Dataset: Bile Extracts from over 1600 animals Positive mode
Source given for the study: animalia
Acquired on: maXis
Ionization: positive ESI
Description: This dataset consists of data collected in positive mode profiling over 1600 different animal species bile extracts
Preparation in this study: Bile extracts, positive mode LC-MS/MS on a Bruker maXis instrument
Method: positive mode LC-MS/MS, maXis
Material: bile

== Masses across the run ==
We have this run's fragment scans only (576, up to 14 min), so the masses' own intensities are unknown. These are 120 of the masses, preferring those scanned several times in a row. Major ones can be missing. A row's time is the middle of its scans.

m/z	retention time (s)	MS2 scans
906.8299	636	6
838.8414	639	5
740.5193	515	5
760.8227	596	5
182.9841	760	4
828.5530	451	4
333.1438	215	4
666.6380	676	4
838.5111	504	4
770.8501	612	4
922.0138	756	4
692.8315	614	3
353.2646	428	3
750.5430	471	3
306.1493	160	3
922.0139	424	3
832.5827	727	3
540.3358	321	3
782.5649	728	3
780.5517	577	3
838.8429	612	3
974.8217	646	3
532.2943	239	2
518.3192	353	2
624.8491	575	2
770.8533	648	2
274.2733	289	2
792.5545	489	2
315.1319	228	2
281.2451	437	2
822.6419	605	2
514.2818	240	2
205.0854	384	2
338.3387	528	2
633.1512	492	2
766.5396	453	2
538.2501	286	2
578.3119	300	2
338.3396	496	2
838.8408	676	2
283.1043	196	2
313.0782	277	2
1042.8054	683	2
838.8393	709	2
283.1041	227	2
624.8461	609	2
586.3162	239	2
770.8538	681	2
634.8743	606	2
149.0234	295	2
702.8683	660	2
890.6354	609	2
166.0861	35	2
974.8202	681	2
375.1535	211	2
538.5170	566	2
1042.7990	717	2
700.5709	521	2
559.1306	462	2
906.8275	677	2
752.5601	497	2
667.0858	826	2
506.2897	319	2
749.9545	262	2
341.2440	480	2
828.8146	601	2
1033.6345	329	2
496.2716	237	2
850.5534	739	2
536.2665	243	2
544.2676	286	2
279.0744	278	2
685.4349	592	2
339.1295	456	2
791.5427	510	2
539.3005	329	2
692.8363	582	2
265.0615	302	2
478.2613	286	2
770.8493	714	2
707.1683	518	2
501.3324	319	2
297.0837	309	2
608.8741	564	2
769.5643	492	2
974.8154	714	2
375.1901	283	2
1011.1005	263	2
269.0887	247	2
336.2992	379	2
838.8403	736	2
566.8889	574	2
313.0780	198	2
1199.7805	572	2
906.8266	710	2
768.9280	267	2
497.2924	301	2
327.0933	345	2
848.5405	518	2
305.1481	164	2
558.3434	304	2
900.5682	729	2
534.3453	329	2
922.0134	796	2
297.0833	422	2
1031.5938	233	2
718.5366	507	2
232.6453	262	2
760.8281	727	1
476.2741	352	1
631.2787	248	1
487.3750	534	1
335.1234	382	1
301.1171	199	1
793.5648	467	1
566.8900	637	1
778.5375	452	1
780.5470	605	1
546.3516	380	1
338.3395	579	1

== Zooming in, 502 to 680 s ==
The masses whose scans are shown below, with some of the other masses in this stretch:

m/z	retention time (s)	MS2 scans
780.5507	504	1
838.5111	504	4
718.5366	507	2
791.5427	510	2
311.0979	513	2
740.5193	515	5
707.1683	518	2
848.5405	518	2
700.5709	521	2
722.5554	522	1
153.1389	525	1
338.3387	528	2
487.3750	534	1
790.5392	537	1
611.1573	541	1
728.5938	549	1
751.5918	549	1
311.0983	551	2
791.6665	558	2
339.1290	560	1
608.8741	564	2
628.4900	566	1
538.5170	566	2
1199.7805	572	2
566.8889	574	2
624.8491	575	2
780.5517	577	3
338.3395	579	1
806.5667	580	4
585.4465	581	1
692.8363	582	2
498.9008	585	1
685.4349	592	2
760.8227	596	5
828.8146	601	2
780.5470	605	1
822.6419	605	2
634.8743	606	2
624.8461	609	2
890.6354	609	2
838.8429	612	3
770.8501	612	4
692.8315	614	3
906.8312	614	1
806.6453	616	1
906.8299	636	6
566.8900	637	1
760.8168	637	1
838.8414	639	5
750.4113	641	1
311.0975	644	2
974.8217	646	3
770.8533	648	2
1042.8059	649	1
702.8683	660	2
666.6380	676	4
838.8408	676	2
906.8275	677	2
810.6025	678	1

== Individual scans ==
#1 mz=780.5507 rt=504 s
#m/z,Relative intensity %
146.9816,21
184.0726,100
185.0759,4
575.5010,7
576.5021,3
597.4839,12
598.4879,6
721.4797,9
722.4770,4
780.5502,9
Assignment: Best ion formula, uncertain: C42H80NNaO8P+. Likely class: Glycerophospholipids.
Annotated peaks: 146.9816 C2H5NaO4P+; 721.4797 C39H71NaO8P+; 780.5502 C42H80NNaO8P+ precursor

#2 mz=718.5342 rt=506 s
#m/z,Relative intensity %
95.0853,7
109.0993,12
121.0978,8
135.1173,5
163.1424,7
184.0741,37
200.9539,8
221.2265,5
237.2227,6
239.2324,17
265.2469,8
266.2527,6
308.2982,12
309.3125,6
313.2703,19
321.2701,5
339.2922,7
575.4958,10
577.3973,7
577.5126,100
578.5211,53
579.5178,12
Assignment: Ion formula C39H77NO8P+; adduct and structure open. Likely class: Glycerophospholipids. This scan alone may not settle the call.
Annotated peaks: 95.0853 C7H11+; 135.1173 C10H15+; 184.0741 C5H15NO4P+; 221.2265 C16H29+

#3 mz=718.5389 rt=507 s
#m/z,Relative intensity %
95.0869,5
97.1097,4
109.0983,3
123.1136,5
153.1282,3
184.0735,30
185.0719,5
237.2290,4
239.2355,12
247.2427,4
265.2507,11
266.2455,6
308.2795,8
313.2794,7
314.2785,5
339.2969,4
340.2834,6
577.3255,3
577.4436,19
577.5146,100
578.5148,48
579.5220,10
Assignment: Ion formula C39H77NO8P+; adduct and structure open. This scan alone may not settle the call.

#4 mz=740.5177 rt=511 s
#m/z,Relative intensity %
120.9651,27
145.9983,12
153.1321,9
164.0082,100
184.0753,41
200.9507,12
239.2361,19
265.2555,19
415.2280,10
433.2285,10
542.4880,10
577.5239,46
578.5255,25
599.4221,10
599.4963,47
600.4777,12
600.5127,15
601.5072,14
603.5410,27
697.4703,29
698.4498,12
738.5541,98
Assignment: Best ion formula, uncertain: C39H76NNaO8P+.

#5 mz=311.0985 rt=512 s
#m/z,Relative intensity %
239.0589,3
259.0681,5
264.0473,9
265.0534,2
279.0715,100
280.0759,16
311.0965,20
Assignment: Formula candidates: C12H15N4O6+, score 0.12.

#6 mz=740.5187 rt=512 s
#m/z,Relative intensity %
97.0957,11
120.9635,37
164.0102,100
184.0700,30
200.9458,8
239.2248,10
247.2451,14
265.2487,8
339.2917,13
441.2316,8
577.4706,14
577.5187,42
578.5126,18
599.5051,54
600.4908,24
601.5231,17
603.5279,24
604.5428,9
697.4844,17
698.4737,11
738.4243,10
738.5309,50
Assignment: Best ion formula, uncertain: C39H76NNaO8P+. Likely class: Glycerophospholipids.
Annotated peaks: 265.2487 C16H34NaO+; 339.2917 C24H37N+•; 577.4706 C34H67NaO3P+; 604.5428 C35H75NO4P+; 698.4737 C36H70NNaO8P+

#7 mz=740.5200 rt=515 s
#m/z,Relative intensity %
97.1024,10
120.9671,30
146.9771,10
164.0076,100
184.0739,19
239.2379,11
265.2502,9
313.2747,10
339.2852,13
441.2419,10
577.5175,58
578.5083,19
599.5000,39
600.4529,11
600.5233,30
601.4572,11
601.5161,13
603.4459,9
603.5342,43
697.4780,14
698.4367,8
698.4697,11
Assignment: Best ion formula, uncertain: C39H76NNaO8P+. Likely class: Glycerophospholipids.
Annotated peaks: 164.0076 C2H8NNaO4P+; 239.2379 C16H31O+; 265.2502 C16H34NaO+; 313.2747 C19H37O3+; 339.2852 C19H40NaO3+; 599.5000 C37H68NaO4+; 600.4529 C37H63NO3P+; 601.5161 C37H70NaO4+; 603.5342 C37H72NaO4+; 697.4780 C37H71NaO8P+; 698.4697 C36H70NNaO8P+

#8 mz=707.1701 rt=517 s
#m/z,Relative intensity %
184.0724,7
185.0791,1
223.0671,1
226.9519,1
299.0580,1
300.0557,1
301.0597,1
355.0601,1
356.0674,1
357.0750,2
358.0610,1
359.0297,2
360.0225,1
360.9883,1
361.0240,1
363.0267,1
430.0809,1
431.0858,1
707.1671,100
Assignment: Likely siloxane background ion. This scan alone may not settle the call.

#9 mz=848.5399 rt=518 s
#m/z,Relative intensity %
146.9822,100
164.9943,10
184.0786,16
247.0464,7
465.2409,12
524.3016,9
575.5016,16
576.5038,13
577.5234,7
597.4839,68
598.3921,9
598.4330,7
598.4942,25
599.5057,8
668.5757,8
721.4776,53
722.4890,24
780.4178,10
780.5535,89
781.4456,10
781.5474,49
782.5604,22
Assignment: Best ion formula, uncertain: C45H80NNaO10P+. Another ion of the same compound would help confirm this.
Annotated peaks: 146.9822 C2H5NaO4P+

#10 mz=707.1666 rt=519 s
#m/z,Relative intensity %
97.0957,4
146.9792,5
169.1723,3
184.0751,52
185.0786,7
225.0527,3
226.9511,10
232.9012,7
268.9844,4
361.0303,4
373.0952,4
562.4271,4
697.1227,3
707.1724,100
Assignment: Likely siloxane background ion. This scan alone may not settle the call.

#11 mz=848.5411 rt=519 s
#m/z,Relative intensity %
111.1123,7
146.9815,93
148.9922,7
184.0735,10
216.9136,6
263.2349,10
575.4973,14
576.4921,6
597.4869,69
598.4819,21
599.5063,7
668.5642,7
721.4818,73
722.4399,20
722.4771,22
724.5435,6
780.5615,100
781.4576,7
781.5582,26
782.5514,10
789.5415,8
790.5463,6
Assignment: Best ion formula, uncertain: C45H80NNaO10P+. Another ion of the same compound would help confirm this.
Annotated peaks: 146.9815 C2H5NaO4P+; 263.2349 C16H32NaO+; 721.4818 C41H70O8P+; 722.4771 C40H69NO8P+; 724.5435 C43H76NNaO4P+; 781.5582 C44H80NO8P+•; 789.5415 C44H79NaO8P+

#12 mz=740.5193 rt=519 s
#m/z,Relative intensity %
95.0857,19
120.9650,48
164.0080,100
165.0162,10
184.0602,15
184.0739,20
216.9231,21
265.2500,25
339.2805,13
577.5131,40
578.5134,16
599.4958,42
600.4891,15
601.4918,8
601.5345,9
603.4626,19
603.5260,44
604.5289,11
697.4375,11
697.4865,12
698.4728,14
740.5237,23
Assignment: Best ion formula, uncertain: C39H76NNaO8P+.
Annotated peaks: 95.0857 C7H11+; 164.0080 C2H8NNaO4P+; 165.0162 C6H6NaO4+; 184.0602 C8H10NO4+; 265.2500 C16H34NaO+; 601.4918 C33H71NaO5P+; 601.5345 C36H74O4P+; 698.4728 C36H70NNaO8P+; 740.5237 C39H76NNaO8P+ precursor

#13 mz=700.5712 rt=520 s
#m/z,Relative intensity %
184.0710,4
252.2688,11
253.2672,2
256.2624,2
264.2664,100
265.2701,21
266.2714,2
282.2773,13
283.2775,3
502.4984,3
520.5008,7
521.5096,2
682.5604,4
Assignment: Level 3: HexCer 18:1;O2/16:0 | C40H77NO8 | [M+H]+.
Annotated peaks: 252.2688 C17H34N+

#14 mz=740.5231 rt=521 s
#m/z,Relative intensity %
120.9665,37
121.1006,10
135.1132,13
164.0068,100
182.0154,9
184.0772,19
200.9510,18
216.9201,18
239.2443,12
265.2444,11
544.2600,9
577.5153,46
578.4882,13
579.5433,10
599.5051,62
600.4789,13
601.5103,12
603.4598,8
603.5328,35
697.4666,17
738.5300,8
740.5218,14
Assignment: Best ion formula, uncertain: C41H75NO8P+. This scan alone may not settle the call.

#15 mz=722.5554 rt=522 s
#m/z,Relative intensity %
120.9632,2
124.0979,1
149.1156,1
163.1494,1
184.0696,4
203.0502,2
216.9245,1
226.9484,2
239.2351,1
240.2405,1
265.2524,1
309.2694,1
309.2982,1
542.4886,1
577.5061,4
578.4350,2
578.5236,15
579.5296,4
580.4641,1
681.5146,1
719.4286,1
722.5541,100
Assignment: Elutes with scan 13, and the two masses fit one molecule, C40H77NO8, as [M+H]+ there and [M+Na]+ here. That would make the ion C40H77NNaO8+.
Annotated peaks: 265.2524 C18H33O+; 542.4886 C34H65NNaO2+; 722.5541 C40H77NNaO8+ precursor

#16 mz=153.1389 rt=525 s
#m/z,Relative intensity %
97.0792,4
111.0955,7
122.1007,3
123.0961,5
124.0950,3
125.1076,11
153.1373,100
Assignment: Ion formula C9H17N2+; adduct and structure open. This scan alone may not settle the call.

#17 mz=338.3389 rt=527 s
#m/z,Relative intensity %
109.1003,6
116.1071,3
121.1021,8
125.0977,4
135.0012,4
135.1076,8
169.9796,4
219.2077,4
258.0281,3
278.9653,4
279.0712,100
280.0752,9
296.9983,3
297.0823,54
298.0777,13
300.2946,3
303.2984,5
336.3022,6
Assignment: Best ion formula, uncertain: C22H44NO+. This scan alone may not settle the call. Some main peaks are unassigned, so the spectrum may be mixed.

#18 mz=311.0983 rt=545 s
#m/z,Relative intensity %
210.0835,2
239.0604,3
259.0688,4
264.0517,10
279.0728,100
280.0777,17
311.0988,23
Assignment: [M+H]+ of C15H13F3N2O2; best candidate, uncertain: COC(=O)c1cccnc1Nc1cccc(C(F)(F)F)c1C.
Chance of each structure for C15H13F3N2O2 [M+H]+: COC(=O)c1cccnc1Nc1cccc(C(F)(F)F)c1C, p=0.70; something else, p=0.30
Annotated peaks: 279.0728 C14H10F3N2O+; 311.0988 C15H14F3N2O2+ precursor

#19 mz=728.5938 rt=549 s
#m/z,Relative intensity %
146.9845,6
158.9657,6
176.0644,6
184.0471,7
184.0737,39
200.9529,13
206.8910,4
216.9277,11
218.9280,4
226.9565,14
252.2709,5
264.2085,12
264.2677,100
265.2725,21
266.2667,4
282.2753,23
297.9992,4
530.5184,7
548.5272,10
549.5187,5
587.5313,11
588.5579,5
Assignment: Tentatively the lipid CerP 42:2;O2 (C42H82NO6P, [M+H]+).
Annotated peaks: 146.9845 C4H4O4P+; 184.0737 C5H15NO4P+; 264.2677 C18H34N+

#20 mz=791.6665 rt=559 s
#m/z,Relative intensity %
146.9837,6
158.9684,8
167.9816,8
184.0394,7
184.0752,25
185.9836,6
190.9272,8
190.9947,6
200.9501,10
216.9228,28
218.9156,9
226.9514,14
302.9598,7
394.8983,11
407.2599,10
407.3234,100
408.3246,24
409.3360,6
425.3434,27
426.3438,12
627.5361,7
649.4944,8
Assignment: Ion formula C54H88NaO2+; adduct and structure open. This scan alone may not settle the call. Some main peaks are unassigned, so the spectrum may be mixed.

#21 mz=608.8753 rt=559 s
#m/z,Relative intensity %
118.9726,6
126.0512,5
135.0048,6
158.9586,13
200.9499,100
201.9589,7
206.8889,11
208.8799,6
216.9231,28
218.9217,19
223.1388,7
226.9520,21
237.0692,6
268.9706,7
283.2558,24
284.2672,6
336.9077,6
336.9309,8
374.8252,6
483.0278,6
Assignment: Likely inorganic or metal-containing ion.

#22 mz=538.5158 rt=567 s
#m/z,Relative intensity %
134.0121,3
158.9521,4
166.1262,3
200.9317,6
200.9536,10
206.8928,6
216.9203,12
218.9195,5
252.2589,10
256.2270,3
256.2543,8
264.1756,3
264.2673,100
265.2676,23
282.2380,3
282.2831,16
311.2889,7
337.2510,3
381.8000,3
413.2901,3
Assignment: Tentatively the lipid Cer 34:1;O2 (C34H67NO3, [M+H]+). This scan alone may not settle the call.
Annotated peaks: 264.2673 C18H34N+

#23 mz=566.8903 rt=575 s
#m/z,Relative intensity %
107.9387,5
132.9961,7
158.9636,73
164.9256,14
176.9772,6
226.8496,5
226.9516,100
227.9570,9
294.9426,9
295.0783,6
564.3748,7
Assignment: Likely salt cluster ion.

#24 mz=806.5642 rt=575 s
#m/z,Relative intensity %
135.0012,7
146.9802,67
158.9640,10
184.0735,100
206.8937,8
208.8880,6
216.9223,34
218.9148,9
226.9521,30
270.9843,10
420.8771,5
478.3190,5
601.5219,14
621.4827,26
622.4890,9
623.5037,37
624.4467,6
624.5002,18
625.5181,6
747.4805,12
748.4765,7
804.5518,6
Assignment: Tentatively the lipid PC 38:6 (C46H80NO8P, [M+H]+).
Annotated peaks: 184.0735 C5H15NO4P+; 621.4827 C34H70O7P+; 624.5002 C40H66NO4+

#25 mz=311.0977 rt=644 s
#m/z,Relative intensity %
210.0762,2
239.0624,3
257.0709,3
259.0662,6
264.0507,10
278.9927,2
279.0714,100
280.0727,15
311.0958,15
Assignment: Precursor loses CH4O to 279.0714. Formula candidates: C12H15N4O6+, score 0.33.

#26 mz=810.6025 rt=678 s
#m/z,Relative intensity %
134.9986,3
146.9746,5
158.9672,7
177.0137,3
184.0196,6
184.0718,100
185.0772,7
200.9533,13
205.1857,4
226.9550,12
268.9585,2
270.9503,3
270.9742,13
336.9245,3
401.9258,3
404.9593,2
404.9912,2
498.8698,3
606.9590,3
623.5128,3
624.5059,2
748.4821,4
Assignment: PC 38:4, C46H84NO8P, [M+H]+; phosphatidylcholine by its class-specific fragments. Only the total of carbons and double bonds is known.

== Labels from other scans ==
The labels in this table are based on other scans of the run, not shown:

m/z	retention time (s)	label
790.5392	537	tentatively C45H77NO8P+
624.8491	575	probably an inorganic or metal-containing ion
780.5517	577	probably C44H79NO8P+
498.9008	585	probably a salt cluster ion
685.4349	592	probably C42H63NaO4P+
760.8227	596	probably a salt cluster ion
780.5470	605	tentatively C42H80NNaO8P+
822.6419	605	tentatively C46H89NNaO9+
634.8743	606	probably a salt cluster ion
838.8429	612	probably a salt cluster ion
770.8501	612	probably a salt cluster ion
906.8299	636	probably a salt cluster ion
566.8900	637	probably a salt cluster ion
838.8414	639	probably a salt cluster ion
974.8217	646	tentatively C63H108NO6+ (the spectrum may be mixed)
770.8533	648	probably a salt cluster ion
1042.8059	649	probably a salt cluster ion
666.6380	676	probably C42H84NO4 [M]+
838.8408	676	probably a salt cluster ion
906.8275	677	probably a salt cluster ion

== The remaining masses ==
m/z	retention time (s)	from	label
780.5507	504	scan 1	tentatively C42H80NNaO8P+
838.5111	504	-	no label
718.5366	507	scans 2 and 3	probably C39H77NO8P+
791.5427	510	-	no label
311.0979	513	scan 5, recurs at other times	no label (perhaps background, or a peak's tail)
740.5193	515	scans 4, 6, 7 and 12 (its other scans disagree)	tentatively C39H76NNaO8P+
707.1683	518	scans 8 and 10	probably a siloxane background ion
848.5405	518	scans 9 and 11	tentatively C45H80NNaO10P+
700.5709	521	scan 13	HexCer 18:1;O2/16:0, C40H77NO8 [M+H]+
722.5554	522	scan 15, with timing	probably [M+Na]+ of the molecule that gives 700.5709 (HexCer 18:1;O2/16:0)
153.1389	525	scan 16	probably C9H17N2+
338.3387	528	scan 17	tentatively C22H44NO+ (the spectrum may be mixed)
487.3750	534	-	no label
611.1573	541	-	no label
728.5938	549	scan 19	tentatively CerP 42:2;O2, C42H82NO6P [M+H]+
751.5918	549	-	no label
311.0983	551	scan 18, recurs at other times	tentatively COC(=O)c1cccnc1Nc1cccc(C(F)(F)F)c1C, C15H13F3N2O2 [M+H]+ (perhaps background, or a peak's tail)
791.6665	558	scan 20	probably C54H88NaO2+ (the spectrum may be mixed)
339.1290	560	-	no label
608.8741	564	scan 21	probably an inorganic or metal-containing ion
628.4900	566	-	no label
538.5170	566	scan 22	tentatively Cer 34:1;O2, C34H67NO3 [M+H]+
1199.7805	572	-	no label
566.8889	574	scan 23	probably a salt cluster ion
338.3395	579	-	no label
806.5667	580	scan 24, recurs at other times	tentatively PC 38:6, C46H80NO8P [M+H]+ (perhaps background, or a peak's tail)
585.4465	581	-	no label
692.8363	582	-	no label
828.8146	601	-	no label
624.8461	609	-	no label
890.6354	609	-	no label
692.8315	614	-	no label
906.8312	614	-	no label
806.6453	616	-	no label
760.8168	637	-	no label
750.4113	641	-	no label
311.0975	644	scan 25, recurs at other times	no label (perhaps background, or a peak's tail)
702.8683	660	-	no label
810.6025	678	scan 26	PC 38:4, C46H84NO8P [M+H]+

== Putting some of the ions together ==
- At 521 s, 2 masses probably come from one molecule, HexCer 18:1;O2/16:0 (C40H77NO8): 700.5709 [M+H]+ and 722.5554 [M+Na]+.